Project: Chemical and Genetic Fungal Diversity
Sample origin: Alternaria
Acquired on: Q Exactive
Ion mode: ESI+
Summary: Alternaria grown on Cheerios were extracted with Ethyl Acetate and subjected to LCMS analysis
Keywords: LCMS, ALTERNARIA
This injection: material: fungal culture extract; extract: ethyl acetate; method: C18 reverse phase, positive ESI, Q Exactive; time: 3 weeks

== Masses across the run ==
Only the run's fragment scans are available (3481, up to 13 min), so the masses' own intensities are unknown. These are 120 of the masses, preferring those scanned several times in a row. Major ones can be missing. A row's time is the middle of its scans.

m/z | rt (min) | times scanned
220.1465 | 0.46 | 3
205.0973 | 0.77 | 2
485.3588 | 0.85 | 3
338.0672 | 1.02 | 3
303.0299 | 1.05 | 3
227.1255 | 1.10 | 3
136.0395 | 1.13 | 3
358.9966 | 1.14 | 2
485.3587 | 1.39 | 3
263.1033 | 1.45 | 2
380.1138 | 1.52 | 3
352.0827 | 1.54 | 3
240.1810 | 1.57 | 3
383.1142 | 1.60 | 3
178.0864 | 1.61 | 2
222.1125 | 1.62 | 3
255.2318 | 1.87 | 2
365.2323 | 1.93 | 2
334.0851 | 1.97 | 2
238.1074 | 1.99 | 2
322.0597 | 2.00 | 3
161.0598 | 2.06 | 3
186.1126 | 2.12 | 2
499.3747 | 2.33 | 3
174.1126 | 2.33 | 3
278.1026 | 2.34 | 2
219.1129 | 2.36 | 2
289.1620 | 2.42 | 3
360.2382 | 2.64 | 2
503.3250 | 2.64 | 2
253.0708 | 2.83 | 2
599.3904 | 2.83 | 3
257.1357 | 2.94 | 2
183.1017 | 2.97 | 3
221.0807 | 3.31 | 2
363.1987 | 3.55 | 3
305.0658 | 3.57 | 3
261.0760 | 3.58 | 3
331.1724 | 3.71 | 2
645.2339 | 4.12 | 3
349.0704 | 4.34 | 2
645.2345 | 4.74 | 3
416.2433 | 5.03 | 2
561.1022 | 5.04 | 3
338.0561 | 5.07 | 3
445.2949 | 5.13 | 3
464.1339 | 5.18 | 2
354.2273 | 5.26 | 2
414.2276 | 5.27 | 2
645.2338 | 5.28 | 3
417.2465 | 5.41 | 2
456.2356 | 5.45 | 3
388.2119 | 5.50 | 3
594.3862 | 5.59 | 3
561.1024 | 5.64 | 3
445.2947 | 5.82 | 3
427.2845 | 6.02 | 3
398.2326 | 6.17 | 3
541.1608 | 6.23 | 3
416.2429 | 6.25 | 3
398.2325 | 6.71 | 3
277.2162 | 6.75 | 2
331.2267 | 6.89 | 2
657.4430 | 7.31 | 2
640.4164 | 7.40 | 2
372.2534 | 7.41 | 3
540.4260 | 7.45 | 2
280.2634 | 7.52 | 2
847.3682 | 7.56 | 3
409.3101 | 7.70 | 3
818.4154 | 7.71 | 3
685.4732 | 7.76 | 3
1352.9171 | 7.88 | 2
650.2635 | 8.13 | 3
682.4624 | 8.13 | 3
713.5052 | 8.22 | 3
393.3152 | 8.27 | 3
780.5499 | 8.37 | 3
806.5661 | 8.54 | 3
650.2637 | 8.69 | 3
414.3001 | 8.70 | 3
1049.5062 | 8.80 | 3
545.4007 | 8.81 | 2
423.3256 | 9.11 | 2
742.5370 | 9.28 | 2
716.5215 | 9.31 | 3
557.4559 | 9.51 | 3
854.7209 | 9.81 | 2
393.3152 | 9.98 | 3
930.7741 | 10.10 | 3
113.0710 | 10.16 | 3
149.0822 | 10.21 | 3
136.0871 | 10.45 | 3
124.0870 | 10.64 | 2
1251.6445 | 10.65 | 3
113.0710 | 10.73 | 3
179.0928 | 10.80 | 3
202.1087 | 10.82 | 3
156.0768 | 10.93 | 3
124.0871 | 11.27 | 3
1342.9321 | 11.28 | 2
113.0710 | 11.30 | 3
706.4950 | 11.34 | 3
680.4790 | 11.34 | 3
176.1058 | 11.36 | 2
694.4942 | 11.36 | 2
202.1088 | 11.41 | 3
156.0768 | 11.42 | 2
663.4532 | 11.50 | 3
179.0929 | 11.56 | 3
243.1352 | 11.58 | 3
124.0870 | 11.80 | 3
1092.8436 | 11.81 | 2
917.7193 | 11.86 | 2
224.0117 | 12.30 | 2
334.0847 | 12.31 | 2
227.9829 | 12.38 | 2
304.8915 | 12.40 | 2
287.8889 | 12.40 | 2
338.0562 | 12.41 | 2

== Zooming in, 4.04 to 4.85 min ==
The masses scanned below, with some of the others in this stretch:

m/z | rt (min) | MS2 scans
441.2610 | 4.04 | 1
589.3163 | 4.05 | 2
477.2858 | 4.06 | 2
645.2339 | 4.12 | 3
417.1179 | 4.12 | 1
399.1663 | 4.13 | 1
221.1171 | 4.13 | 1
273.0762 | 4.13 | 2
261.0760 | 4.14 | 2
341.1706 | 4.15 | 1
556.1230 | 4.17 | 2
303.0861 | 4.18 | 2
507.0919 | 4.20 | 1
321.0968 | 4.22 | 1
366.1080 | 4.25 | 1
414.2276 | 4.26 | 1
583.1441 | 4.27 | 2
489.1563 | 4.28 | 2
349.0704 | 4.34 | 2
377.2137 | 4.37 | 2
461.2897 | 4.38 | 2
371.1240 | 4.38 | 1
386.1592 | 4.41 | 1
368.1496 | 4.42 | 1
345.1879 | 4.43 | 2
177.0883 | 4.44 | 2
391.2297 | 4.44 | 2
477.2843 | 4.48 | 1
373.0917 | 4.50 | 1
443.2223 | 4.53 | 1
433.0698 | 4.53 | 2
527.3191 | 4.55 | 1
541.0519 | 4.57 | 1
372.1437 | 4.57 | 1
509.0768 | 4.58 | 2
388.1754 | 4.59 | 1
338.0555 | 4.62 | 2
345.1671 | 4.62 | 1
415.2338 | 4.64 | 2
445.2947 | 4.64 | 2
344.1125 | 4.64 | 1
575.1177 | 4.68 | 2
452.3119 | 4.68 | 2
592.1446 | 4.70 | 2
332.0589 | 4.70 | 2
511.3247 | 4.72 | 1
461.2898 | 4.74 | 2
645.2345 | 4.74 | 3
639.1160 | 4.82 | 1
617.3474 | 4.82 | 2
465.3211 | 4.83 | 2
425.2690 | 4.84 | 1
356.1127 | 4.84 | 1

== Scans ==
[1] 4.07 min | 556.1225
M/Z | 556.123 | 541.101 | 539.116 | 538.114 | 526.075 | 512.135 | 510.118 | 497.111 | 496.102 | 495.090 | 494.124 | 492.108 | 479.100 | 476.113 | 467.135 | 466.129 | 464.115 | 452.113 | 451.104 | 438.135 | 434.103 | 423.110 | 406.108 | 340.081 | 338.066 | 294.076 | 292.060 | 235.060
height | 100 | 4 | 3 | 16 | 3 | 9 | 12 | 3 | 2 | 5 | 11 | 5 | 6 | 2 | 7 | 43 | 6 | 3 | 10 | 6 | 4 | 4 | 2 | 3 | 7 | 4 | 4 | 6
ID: C30H22NO10+; most likely C30H21NO10 as [M+H]+. No structure assigned.
Peak assignments: 235.060 = C12H11O5+; 292.060 = C17H10NO4+; 294.076 = C17H12NO4+; 338.066 = C18H12NO6+; 340.081 = C18H14NO6+; 406.108 = C26H16NO4+ (loss of C4H6O6); 434.103 = C27H16NO5+ (loss of C3H6O5); 438.135 = C27H20NO5+ (loss of C3H2O5); 451.104 = C24H19O9+ (loss of C6H3NO); 452.113 = C27H18NO6+ (loss of C3H4O4); 466.129 = C28H20NO6+ (loss of C2H2O4); 467.135 = C28H21NO6+•; 476.113 = C29H18NO6+ (loss of CH4O4); 479.100 = C28H17NO7+•; 492.108 = C29H18NO7+ (loss of CH2O2 + H2O); 494.124 = C29H20NO7+ (loss of CH2O3); 496.102 = C28H18NO8+ (loss of C2H4O2); 510.118 = C29H20NO8+ (loss of CH2O2); 512.135 = C29H22NO8+ (loss of CO2); 526.075 = C28H16NO10+ (loss of C2H6); 538.114 = C30H20NO9+ (loss of H2O); 541.101 = C29H19NO10+•; 556.123 = precursor

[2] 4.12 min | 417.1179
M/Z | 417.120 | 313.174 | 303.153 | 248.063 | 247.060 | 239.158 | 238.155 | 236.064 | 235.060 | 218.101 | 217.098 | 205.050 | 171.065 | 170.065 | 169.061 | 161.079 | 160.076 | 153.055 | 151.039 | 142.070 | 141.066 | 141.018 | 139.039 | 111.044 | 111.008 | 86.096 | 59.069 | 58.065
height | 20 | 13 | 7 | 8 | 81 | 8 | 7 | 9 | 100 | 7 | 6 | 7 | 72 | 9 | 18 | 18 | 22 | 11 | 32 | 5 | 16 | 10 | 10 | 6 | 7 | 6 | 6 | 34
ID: C21H21O9+; most likely C21H20O9 as [M+H]+. No structure assigned.
Peak assignments: 111.008 = C5H3O3+; 111.044 = C6H7O2+; 139.039 = C7H7O3+; 141.018 = C6H5O4+; 151.039 = C8H7O3+; 153.055 = C8H9O3+; 171.065 = C8H11O4+; 205.050 = C11H9O4+; 235.060 = C12H11O5+ (loss of C9H10O4); 247.060 = C13H11O5+ (loss of C8H10O4); 417.120 = precursor

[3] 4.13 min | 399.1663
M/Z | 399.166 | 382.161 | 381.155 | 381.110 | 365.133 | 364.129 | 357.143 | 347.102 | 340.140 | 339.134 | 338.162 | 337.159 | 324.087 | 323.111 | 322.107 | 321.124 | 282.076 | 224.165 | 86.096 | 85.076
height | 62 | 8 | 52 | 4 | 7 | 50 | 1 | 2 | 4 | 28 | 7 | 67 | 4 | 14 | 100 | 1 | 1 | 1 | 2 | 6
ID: Tentative composition C20H23N4O5+.
Ranked candidates for C20H22N4O5 [M+H]+: COC(=O)COc1ccc(C(O)CN2Cc3cc(N=C(N)N)ccc3C2=O)cc1 (0.15); 1,2-bis(5,6-dimethoxy-1H-benzimidazol-2-yl)ethanol, COc1cc2nc(CC(O)c3nc4cc(OC)c(OC)cc4[nH]3)[nH]c2cc1OC (0.03); other (0.82)
Peak assignments: 85.076 = C4H9N2+; 322.107 = C19H16NO4+ (loss of CH7N3O); 324.087 = C18H14NO5+ (loss of C2H9N3); 339.134 = C19H19N2O4+ (loss of CH4N2O); 364.129 = C20H18N3O4+ (loss of H2O + NH3); 381.155 = C20H21N4O4+ (loss of H2O); 399.166 = precursor

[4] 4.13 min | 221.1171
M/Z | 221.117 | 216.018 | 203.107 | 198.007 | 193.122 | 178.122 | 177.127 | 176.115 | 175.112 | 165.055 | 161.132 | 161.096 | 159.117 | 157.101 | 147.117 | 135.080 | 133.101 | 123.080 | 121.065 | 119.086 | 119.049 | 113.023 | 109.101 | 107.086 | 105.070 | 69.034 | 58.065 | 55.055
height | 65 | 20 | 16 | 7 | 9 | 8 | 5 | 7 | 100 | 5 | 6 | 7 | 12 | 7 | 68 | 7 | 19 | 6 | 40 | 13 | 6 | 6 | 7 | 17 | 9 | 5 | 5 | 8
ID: Ion formula C13H17O3+; adduct and structure open.
Peak assignments: 55.055 = C4H7+ (loss of C9H10O3); 69.034 = C4H5O+ (loss of C9H12O2); 105.070 = C8H9+ (loss of C5H8O3); 107.086 = C8H11+ (loss of C5H6O3); 109.101 = C8H13+ (loss of C5H4O3); 113.023 = C5H5O3+ (loss of C8H12); 119.049 = C8H7O+ (loss of C5H10O2); 119.086 = C9H11+ (loss of C4H6O3); 121.065 = C8H9O+ (loss of C5H8O2); 123.080 = C8H11O+ (loss of C5H6O2); 133.101 = C10H13+ (loss of C3H4O3); 135.080 = C9H11O+ (loss of C4H6O2); 147.117 = C11H15+ (loss of C2H2O3); 157.101 = C12H13+ (loss of CH2O2 + H2O); 159.117 = C12H15+ (loss of CH2O3); 161.096 = C11H13O+ (loss of C2H4O2); 165.055 = C9H9O3+ (loss of C4H8); 175.112 = C12H15O+ (loss of CH2O2); 177.127 = C12H17O+ (loss of CO2); 193.122 = C12H17O2+ (loss of CO); 203.107 = C13H15O2+ (loss of H2O); 221.117 = precursor

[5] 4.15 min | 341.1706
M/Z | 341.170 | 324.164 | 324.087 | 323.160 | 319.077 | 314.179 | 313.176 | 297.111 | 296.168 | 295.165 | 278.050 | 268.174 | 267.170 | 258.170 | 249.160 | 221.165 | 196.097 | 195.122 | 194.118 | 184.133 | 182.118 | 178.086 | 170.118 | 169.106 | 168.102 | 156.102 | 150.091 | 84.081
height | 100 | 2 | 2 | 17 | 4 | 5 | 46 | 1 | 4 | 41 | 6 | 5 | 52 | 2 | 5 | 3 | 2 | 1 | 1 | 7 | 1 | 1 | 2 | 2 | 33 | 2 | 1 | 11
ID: C16H25N2O6+; most likely C16H24N2O6 as [M+H]+. No structure assigned.
Peak assignments: 84.081 = C5H10N+; 168.102 = C9H14NO2+ (loss of C7H11NO4); 170.118 = C9H16NO2+ (loss of C7H9NO4); 184.133 = C10H18NO2+ (loss of C6H7NO4); 196.097 = C10H14NO3+ (loss of C6H11NO3); 221.165 = C13H21N2O+ (loss of C3H4O5); 249.160 = C14H21N2O2+ (loss of C2H4O4); 267.170 = C14H23N2O3+ (loss of C2H2O3); 295.165 = C15H23N2O4+ (loss of CH2O2); 313.176 = C15H25N2O5+ (loss of CO); 323.160 = C16H23N2O5+ (loss of H2O); 341.170 = precursor

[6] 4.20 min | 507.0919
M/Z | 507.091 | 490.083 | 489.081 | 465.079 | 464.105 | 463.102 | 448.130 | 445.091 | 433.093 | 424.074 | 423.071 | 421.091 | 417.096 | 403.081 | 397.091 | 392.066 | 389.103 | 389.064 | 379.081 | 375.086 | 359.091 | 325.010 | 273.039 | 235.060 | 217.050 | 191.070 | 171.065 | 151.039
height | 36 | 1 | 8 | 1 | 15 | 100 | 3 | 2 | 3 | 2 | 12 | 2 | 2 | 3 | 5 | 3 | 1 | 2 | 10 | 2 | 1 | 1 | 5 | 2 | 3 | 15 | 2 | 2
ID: Tentative composition C26H19O11+.
Peak assignments: 191.070 = C11H11O3+; 273.039 = C14H9O6+; 379.081 = C21H15O7+ (loss of C5H4O4); 423.071 = C22H15O9+ (loss of C4H4O2); 463.102 = C25H19O9+ (loss of CO2); 489.081 = C26H17O10+ (loss of H2O); 507.091 = precursor

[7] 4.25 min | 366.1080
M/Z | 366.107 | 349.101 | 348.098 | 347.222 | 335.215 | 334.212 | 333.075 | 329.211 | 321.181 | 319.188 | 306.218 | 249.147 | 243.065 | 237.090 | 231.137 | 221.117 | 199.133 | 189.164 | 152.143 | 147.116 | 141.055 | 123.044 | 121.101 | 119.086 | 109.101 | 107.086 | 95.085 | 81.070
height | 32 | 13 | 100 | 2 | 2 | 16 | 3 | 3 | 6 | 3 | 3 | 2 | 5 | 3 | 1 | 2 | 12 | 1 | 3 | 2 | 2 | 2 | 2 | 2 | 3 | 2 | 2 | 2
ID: Candidate ion formulas, none certain: C15H22NNaO6P+ 0.74. The first would be C15H22NO6P as [M+Na]+. Under C15H22NNaO6P+: fragments: 348.098 C15H20NNaO5P+, 199.133 C11H19O3+. Mass differences fit H2O to 348.098.

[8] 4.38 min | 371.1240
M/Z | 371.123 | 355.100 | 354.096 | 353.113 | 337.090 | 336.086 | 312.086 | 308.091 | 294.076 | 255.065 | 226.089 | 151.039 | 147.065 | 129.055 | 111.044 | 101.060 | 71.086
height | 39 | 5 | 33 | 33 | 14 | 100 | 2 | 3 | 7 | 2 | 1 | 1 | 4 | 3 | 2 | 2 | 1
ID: Ion formula C19H19N2O6+; adduct and structure open.
Peak assignments: 147.065 = C6H11O4+; 294.076 = C17H12NO4+ (loss of C2H7NO2); 336.086 = C19H14NO5+ (loss of H2O + NH3); 353.113 = C19H17N2O5+ (loss of H2O); 371.123 = precursor

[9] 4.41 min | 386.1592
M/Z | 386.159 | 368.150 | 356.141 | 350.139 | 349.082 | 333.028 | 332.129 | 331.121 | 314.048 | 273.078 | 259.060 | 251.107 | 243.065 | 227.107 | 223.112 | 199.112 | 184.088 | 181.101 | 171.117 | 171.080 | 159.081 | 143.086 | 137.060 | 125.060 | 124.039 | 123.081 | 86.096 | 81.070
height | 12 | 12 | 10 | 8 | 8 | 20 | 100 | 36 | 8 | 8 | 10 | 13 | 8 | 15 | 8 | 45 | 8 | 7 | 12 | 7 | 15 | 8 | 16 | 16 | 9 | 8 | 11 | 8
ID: Tentative composition C21H24NO6+.
Peak assignments: 81.070 = C6H9+; 86.096 = C5H12N+; 123.081 = C8H11O+; 124.039 = C6H6NO2+; 125.060 = C7H9O2+; 137.060 = C8H9O2+; 143.086 = C11H11+; 159.081 = C11H11O+; 171.080 = C12H11O+; 171.117 = C13H15+; 181.101 = C14H13+; 199.112 = C14H15O+ (loss of C7H9NO5); 223.112 = C16H15O+ (loss of C5H9NO5); 227.107 = C15H15O2+ (loss of C6H9NO4); 243.065 = C14H11O4+ (loss of C7H13NO2); 251.107 = C17H15O2+ (loss of C4H9NO4); 259.060 = C14H11O5+ (loss of C7H13NO); 331.121 = C21H17NO3+•; 332.129 = C21H18NO3+ (loss of 3 H2O); 350.139 = C21H20NO4+ (loss of 2 H2O); 368.150 = C21H22NO5+ (loss of H2O); 386.159 = precursor

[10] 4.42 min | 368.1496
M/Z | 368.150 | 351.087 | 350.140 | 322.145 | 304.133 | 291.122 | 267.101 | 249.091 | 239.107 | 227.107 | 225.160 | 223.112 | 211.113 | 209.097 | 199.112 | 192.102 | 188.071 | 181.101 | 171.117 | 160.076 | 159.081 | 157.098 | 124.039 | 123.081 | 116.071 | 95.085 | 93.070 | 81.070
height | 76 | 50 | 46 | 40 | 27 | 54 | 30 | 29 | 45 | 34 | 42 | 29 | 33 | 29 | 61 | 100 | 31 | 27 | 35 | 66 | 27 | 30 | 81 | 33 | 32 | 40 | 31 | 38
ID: Tentative composition C21H22NO5+.
Peak assignments: 81.070 = C6H9+; 93.070 = C7H9+; 95.085 = C7H11+; 116.071 = C5H10NO2+; 123.081 = C8H11O+; 124.039 = C6H6NO2+; 159.081 = C11H11O+; 160.076 = C10H10NO+; 171.117 = C13H15+ (loss of C8H7NO5); 181.101 = C14H13+ (loss of C7H9NO5); 188.071 = C11H10NO2+ (loss of C10H12O3); 192.102 = C11H14NO2+ (loss of C10H8O3); 199.112 = C14H15O+ (loss of C7H7NO4); 209.097 = C15H13O+ (loss of C6H9NO4); 211.113 = C15H15O+ (loss of C6H7NO4); 223.112 = C16H15O+ (loss of C5H7NO4); 227.107 = C15H15O2+ (loss of C6H7NO3); 239.107 = C16H15O2+ (loss of C5H7NO3); 249.091 = C17H13O2+ (loss of C4H9NO3); 267.101 = C17H15O3+ (loss of C4H7NO2); 291.122 = C16H19O5+ (loss of C5H3N); 304.133 = C20H18NO2+ (loss of CH2O2 + H2O); 322.145 = C20H20NO3+ (loss of CH2O2); 350.140 = C21H20NO4+ (loss of H2O); 368.150 = precursor

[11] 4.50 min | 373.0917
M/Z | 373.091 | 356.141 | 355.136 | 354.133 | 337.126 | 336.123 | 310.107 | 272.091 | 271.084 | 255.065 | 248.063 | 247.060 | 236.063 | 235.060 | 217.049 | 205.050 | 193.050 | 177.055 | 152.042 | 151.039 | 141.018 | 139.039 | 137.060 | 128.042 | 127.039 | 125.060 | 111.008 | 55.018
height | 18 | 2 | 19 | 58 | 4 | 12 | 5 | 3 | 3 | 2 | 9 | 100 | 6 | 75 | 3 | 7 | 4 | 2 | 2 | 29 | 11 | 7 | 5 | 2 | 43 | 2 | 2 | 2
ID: C19H17O8+; most likely C19H16O8 as [M+H]+. No structure assigned.
Peak assignments: 127.039 = C6H7O3+; 137.060 = C8H9O2+; 139.039 = C7H7O3+; 141.018 = C6H5O4+; 151.039 = C8H7O3+; 193.050 = C10H9O4+ (loss of C9H8O4); 205.050 = C11H9O4+ (loss of C8H8O4); 235.060 = C12H11O5+ (loss of C7H6O3); 247.060 = C13H11O5+ (loss of C6H6O3); 373.091 = precursor

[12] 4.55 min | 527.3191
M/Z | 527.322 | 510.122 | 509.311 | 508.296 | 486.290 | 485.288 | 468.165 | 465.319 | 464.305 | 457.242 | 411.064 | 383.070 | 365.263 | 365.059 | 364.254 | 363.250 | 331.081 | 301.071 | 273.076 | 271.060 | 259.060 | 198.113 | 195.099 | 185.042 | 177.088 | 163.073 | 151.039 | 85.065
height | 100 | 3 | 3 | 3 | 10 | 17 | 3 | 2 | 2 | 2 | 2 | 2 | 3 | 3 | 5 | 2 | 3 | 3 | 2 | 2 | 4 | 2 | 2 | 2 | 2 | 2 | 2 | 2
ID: Tentative composition C26H48NaO9+. This ion alone may not settle the call.

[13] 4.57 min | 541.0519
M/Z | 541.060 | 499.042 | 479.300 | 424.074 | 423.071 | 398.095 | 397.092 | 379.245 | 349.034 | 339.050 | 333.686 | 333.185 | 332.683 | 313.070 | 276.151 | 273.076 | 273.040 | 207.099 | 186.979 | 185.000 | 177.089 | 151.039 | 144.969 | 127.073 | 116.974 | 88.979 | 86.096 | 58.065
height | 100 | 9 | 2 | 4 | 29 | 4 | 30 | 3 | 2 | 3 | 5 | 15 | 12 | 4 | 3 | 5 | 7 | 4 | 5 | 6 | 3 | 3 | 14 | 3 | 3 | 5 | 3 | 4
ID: Mass differences fit C2H2O to 499.042. Low-mass fragments fit 86.096 C5H12N+, 58.065 C3H8N+.

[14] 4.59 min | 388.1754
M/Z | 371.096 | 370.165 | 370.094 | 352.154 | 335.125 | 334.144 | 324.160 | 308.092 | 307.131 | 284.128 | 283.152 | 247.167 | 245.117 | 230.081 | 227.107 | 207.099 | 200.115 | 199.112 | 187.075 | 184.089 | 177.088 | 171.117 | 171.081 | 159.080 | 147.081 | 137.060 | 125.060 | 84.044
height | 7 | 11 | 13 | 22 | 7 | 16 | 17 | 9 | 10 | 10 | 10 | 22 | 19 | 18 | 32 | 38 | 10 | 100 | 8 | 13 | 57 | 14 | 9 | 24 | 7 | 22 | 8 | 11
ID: C21H26NO6+; most likely C21H25NO6 as [M+H]+. No structure assigned.
Ranked candidates for C21H25NO6 [M+H]+: CC=C(C=C(C)C=CC=CC=C(C)C(=O)C1C(=O)NC2(O)CCOC12)C(=O)O (0.19); CC=C(C=C(C)C=CC=CC=C(C)C(=O)C12OC1C(C)(O)NC2=O)C(=O)OC (in silico) (0.04); other (0.77)
Peak assignments: 84.044 = C4H6NO+; 125.060 = C7H9O2+; 137.060 = C8H9O2+; 147.081 = C10H11O+; 159.080 = C11H11O+; 171.081 = C12H11O+; 171.117 = C13H15+; 184.089 = C13H12O+•; 187.075 = C12H11O2+; 199.112 = C14H15O+ (loss of C7H11NO5); 227.107 = C15H15O2+ (loss of C6H11NO4); 230.081 = C13H12NO3+ (loss of C8H14O3); 245.117 = C15H17O3+ (loss of C6H9NO3); 284.128 = C17H18NO3+ (loss of C4H8O3); 308.092 = C18H14NO4+; 324.160 = C20H22NO3+ (loss of CH2O2 + H2O); 334.144 = C21H20NO3+ (loss of 3 H2O); 352.154 = C21H22NO4+ (loss of 2 H2O); 370.165 = C21H24NO5+ (loss of H2O)

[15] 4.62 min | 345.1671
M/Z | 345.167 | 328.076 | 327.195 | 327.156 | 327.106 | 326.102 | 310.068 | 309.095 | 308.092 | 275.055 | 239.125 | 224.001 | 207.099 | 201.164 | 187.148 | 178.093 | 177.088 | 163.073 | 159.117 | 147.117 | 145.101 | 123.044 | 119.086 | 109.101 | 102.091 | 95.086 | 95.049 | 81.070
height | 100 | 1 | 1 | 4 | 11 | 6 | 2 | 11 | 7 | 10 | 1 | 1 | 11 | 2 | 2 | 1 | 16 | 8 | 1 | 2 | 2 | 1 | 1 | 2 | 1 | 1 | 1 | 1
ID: Ion formula C18H26NaO5+; adduct and structure open.
Ranked candidates for C18H26O5 [M+Na]+: Zeranol, CC1CCCC(O)CCCCCc2cc(O)cc(O)c2C(=O)O1 (0.10); other (0.90)
Peak assignments: 81.070 = C6H9+; 95.049 = C6H7O+; 95.086 = C7H11+; 109.101 = C8H13+; 119.086 = C9H11+; 123.044 = C7H7O2+; 145.101 = C11H13+; 147.117 = C11H15+ (loss of C7H11NaO5); 159.117 = C12H15+ (loss of C6H11NaO5); 163.073 = C8H12NaO2+ (loss of C10H14O3); 177.088 = C9H14NaO2+ (loss of C9H12O3); 187.148 = C14H19+ (loss of C4H7NaO5); 201.164 = C15H21+ (loss of C3H5NaO5); 207.099 = C10H16NaO3+ (loss of C8H10O2); 239.125 = C11H20NaO4+ (loss of C7H6O); 327.156 = C18H24NaO4+ (loss of H2O); 345.167 = precursor

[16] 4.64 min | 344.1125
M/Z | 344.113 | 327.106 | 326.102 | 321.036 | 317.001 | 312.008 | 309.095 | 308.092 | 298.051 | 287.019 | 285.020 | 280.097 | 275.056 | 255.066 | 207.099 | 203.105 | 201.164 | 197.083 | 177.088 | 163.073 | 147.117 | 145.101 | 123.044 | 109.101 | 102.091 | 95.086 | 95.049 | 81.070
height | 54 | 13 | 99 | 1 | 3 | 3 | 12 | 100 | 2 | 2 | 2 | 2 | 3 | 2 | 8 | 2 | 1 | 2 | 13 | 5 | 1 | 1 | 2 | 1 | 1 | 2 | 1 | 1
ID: C18H18NO6+; most likely C18H17NO6 as [M+H]+. No structure assigned.
Peak assignments: 308.092 = C18H14NO4+ (loss of 2 H2O); 326.102 = C18H16NO5+ (loss of H2O); 344.113 = precursor

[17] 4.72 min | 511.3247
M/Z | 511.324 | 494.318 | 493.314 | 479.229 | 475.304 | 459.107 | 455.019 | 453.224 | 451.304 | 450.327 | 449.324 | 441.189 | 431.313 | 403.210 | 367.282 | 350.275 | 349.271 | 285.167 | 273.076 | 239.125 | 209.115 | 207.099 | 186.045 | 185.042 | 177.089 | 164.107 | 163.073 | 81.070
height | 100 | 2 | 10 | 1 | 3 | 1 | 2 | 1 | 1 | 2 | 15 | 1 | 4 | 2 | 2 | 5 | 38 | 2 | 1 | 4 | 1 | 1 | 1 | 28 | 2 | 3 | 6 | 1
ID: C26H48NaO8+; most likely C26H48O8 as [M+Na]+. No structure assigned.
Peak assignments: 163.073 = C8H12NaO2+; 177.089 = C9H14NaO2+; 185.042 = C6H10NaO5+; 239.125 = C11H20NaO4+; 285.167 = C13H26NaO5+; 349.271 = C20H38NaO3+ (loss of C6H10O5); 367.282 = C20H40NaO4+ (loss of C6H8O4); 431.313 = C25H44NaO4+ (loss of CH4O4); 449.324 = C25H46NaO5+ (loss of CH2O3); 493.314 = C26H46NaO7+ (loss of H2O); 511.324 = precursor

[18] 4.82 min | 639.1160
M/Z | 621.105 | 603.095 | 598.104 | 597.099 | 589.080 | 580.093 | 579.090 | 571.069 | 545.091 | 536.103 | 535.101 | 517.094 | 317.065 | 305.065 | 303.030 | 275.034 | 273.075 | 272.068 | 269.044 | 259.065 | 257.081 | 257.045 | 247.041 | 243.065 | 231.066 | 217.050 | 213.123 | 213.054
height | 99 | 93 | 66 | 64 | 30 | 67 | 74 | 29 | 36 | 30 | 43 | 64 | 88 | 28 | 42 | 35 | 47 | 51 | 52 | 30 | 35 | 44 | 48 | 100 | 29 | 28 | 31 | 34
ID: C25H31BrF3N2O9+ fits the precursor's mass; [M+H]+ of C25H30BrF3N2O9. Structure not assigned.
Peak assignments: 213.054 = C13H9O3+; 213.123 = C10H17N2O3+; 243.065 = C14H11O4+; 257.081 = C15H13O4+; 269.044 = C15H9O5+; 272.068 = C16H9F3N+; 273.075 = C15H13O5+; 517.094 = C22H25BrF3N2O4+ (loss of C3H6O5); 536.103 = C23H28BrF3O6+•; 571.069 = C24H23BrF3N2O6+; 579.090 = C23H28BrF2NO9+•; 580.093 = C24H28BrF3O8+•; 589.080 = C24H25BrF3N2O7+; 598.104 = C24H30BrF3O9+•; 603.095 = C25H27BrF3N2O7+ (loss of 2 H2O); 621.105 = C25H29BrF3N2O8+ (loss of H2O)

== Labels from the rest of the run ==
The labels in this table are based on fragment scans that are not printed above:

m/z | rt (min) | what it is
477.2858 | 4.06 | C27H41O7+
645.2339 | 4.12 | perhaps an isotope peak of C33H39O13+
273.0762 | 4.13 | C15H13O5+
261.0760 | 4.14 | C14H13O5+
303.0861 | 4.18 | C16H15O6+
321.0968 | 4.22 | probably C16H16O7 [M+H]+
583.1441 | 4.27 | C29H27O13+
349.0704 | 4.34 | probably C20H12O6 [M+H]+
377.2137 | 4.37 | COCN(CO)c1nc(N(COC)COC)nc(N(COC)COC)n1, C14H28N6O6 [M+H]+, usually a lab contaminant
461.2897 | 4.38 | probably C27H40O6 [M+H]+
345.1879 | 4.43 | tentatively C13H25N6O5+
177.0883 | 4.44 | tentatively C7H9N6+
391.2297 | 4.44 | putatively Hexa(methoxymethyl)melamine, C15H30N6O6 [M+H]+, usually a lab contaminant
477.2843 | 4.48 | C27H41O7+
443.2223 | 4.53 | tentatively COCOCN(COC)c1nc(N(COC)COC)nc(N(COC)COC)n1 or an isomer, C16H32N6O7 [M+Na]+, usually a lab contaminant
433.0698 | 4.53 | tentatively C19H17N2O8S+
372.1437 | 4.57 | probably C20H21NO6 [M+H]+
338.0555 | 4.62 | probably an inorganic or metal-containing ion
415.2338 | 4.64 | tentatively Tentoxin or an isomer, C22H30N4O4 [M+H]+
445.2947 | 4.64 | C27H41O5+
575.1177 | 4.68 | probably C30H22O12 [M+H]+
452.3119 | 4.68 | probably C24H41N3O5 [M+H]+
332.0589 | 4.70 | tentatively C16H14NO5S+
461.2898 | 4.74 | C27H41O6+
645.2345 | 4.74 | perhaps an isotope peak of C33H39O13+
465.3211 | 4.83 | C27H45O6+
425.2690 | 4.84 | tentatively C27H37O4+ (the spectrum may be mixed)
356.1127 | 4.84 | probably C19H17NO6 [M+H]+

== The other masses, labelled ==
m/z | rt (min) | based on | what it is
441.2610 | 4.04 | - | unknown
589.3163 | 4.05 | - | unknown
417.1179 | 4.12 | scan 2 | probably C21H20O9 [M+H]+
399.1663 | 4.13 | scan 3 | tentatively C20H23N4O5+
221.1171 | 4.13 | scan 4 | C13H17O3+
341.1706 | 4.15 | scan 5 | probably C16H24N2O6 [M+H]+
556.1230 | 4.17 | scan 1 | probably C30H21NO10 [M+H]+
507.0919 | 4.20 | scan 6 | tentatively C26H19O11+
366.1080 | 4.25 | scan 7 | unknown
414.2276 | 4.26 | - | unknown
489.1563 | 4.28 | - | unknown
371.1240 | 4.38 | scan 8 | C19H19N2O6+
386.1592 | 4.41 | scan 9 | tentatively C21H24NO6+
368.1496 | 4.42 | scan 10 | tentatively C21H22NO5+
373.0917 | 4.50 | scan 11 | probably C19H16O8 [M+H]+
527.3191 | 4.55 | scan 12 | tentatively C26H48NaO9+
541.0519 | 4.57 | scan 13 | unknown
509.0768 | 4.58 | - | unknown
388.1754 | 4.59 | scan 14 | probably C21H25NO6 [M+H]+
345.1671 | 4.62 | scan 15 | C18H26NaO5+
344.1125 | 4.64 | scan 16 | probably C18H17NO6 [M+H]+
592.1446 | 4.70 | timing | probably [M+NH4]+ of the molecule that gives 575.1177 (C30H22O12)
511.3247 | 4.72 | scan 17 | probably C26H48O8 [M+Na]+
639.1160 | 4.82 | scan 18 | probably C25H30BrF3N2O9 [M+H]+
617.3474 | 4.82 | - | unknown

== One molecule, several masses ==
- At 4.68 min, 2 masses probably come from one molecule, C30H22O12: 575.1177 [M+H]+ and 592.1446 [M+NH4]+.